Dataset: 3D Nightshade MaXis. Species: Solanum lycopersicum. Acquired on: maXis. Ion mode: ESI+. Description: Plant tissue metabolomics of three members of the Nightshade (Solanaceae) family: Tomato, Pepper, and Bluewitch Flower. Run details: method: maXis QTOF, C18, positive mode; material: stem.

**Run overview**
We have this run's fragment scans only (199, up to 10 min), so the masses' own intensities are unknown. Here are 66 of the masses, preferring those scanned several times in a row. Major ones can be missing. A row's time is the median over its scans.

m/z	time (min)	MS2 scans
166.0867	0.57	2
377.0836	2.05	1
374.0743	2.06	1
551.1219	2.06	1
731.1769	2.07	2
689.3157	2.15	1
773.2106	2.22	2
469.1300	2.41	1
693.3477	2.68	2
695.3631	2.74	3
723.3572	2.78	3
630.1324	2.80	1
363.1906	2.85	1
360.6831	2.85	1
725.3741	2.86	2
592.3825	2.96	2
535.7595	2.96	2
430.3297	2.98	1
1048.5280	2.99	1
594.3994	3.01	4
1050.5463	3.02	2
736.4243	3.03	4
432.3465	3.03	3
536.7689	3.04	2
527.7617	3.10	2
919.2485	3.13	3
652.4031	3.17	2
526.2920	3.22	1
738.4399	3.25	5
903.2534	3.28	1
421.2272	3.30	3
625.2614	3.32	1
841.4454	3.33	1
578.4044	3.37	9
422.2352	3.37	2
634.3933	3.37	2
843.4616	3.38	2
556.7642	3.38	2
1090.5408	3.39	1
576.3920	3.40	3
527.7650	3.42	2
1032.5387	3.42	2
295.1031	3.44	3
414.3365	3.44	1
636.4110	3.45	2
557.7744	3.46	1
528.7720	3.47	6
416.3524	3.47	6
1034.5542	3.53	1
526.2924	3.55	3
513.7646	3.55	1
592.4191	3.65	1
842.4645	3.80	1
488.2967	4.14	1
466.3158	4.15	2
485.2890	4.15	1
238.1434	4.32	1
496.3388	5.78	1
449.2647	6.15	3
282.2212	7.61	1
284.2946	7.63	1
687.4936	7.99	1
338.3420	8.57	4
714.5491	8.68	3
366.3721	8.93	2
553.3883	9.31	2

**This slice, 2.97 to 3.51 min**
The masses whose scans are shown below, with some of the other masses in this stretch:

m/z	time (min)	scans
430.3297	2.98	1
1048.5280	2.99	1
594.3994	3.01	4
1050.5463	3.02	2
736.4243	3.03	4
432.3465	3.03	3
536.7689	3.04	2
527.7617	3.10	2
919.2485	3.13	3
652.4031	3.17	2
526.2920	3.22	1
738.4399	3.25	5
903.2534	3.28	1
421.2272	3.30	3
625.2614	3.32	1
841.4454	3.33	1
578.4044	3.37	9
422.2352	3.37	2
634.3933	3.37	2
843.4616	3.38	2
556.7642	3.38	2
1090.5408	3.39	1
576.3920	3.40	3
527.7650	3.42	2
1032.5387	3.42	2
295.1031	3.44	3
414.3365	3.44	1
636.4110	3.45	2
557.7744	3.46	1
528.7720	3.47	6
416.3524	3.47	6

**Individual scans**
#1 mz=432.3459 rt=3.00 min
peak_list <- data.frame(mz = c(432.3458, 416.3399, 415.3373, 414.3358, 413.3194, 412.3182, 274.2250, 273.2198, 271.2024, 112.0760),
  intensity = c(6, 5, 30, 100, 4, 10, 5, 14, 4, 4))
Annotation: Assigned product ions: 414.3358 C27H44NO2+, 273.2198 C19H29O+. Tentatively CC1CNC2C(C)C3C(CC4C5CCC6CC(O)CCC6(C)C5CCC43C)OC2(O)C1 or a related isomer (C27H45NO3, [M+H]+). Class: Steroids and steroid derivatives.
Candidates for C27H45NO3 [M+H]+, with the chance of each: CC1CNC2C(C)C3C(CC4C5CCC6CC(O)CCC6(C)C5CCC43C)OC2(O)C1 (35%); CC1CNC2(CC1O)OC1CC3C4CCC5CC(O)CCC5(C)C4CCC3(C)C1C2C (6%); Peimine, CC1CCC2N(C1)CC1C3CC4C(CC(O)C5CC(O)CCC54C)C3CCC1C2(C)O (3%); other (56%)

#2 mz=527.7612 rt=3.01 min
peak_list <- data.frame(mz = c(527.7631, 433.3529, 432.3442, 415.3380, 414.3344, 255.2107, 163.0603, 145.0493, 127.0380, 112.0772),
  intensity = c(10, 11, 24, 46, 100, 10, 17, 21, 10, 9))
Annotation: Unassigned.

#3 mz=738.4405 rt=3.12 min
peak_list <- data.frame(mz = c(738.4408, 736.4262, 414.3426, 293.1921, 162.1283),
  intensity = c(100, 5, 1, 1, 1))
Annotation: Composition C39H64NO12+; not identified further. This scan alone may not settle the call.

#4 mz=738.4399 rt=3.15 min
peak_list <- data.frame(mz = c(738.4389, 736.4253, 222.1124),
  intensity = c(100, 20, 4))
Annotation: Composition C39H64NO12+; not identified further. This scan alone may not settle the call.

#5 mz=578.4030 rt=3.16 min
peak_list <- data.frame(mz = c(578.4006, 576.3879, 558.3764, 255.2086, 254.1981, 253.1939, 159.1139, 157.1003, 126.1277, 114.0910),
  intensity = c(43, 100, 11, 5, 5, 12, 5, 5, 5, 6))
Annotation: Assigned ions: 255.2086 C19H27+, 253.1939 C19H25+, 157.1003 C12H13+, 126.1277 C8H16N+, 114.0910 C6H12NO+. Composition C33H56NO7+; not identified further.

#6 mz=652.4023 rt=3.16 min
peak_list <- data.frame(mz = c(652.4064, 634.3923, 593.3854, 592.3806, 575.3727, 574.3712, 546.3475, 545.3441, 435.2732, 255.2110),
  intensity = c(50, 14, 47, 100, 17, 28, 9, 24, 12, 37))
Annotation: Assigned product ions: 634.3923 C35H56NO9+, 592.3806 C33H54NO8+, 574.3712 C33H52NO7+, 545.3441 C32H49O7+, 435.2732 C25H39O6+, 255.2110 C19H27+. Likely formula C35H57NO10 ([M+H]+, ion C35H58NO10+).
Candidates for C35H57NO10 [M+H]+, with the chance of each: CC(=O)OC1CC(CO)CNC12OC1CC3C4CCC5CC(OC6OC(CO)C(O)C(O)C6O)CCC5(C)C4CCC3(C)C1C2C (in silico) (21%); other (79%)

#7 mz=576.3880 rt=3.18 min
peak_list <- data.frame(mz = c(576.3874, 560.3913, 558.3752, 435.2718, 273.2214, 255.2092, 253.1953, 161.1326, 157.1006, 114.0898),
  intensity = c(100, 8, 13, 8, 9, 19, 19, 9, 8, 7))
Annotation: Assigned ions: 558.3752 C33H52NO6+, 255.2092 C19H27+, 253.1953 C19H25+, 161.1326 C12H17+. Tentatively 3beta-{O-glucopyranosyloxy}-22alphaN-spirosol-5-ene, CC1CCC2(NC1)OC1CC3C4CC=C5CC(OC6OC(CO)C(O)C(O)C6O)CCC5(C)C4CCC3(C)C1C2C or a related isomer (C33H53NO7, [M+H]+). Class: Steroids and steroid derivatives.

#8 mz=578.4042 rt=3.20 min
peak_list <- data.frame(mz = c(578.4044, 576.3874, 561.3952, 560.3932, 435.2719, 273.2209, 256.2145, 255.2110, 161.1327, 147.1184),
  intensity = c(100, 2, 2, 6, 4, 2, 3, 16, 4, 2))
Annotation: Peaks explained: 560.3932 C33H54NO6+, 255.2110 C19H27+. Likely CC1CCC2(NC1)OC1CC3C4CCC5CC(OC6OC(CO)C(O)C(O)C6O)CCC5(C)C4CCC3(C)C1C2C or a close isomer (C33H55NO7, [M+H]+). Class: Steroids and steroid derivatives.

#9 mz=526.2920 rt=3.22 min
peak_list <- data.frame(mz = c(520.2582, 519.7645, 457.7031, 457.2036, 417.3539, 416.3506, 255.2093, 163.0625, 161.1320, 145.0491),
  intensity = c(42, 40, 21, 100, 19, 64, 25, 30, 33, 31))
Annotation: No annotation.

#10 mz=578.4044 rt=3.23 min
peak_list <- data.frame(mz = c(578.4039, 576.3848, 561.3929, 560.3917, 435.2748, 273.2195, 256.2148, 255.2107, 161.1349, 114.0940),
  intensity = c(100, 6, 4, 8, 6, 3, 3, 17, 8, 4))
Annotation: Fragment formulas: 560.3917 C33H54NO6+, 435.2748 C25H39O6+, 255.2107 C19H27+. Tentatively CC1CCC2(NC1)OC1CC3C4CCC5CC(OC6OC(CO)C(O)C(O)C6O)CCC5(C)C4CCC3(C)C1C2C or a related isomer (C33H55NO7, [M+H]+). Class: Steroids and steroid derivatives.

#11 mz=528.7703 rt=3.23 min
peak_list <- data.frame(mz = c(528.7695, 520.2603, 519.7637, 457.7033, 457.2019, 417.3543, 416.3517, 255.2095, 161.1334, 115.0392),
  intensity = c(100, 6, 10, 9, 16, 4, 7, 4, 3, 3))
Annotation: By mass alone: 161.1334 C12H17+, 115.0392 C5H7O3+.

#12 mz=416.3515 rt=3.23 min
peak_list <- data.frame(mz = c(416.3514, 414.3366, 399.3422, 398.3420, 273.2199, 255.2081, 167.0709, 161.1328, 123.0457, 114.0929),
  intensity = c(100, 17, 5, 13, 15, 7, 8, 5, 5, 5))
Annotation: Fragments: 398.3420 C27H44NO+, 273.2199 C19H29O+, 161.1328 C12H17+. Likely Tomatidine, CC1CCC2(NC1)OC1CC3C4CCC5CC(O)CCC5(C)C4CCC3(C)C1C2C (C27H45NO2, [M+H]+).

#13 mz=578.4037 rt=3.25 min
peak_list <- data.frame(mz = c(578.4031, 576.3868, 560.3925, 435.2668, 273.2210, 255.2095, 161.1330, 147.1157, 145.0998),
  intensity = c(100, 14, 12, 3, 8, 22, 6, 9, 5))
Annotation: Fragments: 560.3925 C33H54NO6+, 255.2095 C19H27+, 147.1157 C11H15+. Tentatively CC1CCC2(NC1)OC1CC3C4CCC5CC(OC6OC(CO)C(O)C(O)C6O)CCC5(C)C4CCC3(C)C1C2C or a related isomer (C33H55NO7, [M+H]+). Class: Steroids and steroid derivatives.
Candidates for C33H55NO7 [M+H]+, with the chance of each: CC1CCC2(NC1)OC1CC3C4CCC5CC(OC6OC(CO)C(O)C(O)C6O)CCC5(C)C4CCC3(C)C1C2C (40%); Capsicastrine, CC1CCC(C(C)C2C(O)CC3C4CC=C5CC(OC6OC(CO)C(O)C(O)C6O)CCC5(C)C4CCC32C)NC1 (6%); other (54%)

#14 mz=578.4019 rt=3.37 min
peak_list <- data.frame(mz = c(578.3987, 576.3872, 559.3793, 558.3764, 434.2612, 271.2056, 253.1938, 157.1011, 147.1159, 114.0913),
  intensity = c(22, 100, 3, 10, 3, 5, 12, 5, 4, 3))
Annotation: Fragment formulas: 253.1938 C19H25+, 157.1011 C12H13+. Best ion formula, uncertain: C33H56NO7+.

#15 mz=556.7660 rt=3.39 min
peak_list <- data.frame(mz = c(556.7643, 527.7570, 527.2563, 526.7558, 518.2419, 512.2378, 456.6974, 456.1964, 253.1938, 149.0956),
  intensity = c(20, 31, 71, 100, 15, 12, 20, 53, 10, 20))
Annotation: Losses from the precursor: CH2O to 526.7558.

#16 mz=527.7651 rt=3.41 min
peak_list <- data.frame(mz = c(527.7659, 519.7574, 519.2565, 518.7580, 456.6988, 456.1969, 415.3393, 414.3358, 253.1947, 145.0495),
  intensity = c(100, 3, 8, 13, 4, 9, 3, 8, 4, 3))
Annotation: No confident match or formula.

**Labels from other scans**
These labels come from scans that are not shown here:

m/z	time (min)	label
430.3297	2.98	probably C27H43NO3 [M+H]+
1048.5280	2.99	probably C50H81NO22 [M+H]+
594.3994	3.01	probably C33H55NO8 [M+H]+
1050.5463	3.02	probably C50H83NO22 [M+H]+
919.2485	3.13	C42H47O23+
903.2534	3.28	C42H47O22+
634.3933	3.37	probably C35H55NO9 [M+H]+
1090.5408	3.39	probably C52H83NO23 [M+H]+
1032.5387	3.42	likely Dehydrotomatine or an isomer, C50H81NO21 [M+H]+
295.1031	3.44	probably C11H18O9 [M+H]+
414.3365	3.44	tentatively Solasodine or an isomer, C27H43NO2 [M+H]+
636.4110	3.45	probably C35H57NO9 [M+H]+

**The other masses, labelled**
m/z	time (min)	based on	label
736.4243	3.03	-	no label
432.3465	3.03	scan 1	tentatively CC1CNC2C(C)C3C(CC4C5CCC6CC(O)CCC6(C)C5CCC43C)OC2(O)C1 or an isomer, C27H45NO3 [M+H]+
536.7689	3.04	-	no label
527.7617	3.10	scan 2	no label
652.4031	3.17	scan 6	probably C35H57NO10 [M+H]+
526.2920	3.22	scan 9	no label
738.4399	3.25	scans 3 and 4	probably C39H64NO12+
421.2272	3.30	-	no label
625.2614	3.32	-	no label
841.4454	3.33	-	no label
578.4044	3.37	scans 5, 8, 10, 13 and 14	likely CC1CCC2(NC1)OC1CC3C4CCC5CC(OC6OC(CO)C(O)C(O)C6O)CCC5(C)C4CCC3(C)C1C2C or an isomer, C33H55NO7 [M+H]+
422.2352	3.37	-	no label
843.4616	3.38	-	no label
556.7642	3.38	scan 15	no label
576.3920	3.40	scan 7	tentatively 3beta-{O-glucopyranosyloxy}-22alphaN-spirosol-5-ene or an isomer, C33H53NO7 [M+H]+
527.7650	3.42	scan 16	no label
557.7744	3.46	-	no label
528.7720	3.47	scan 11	no label
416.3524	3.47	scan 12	likely Tomatidine, C27H45NO2 [M+H]+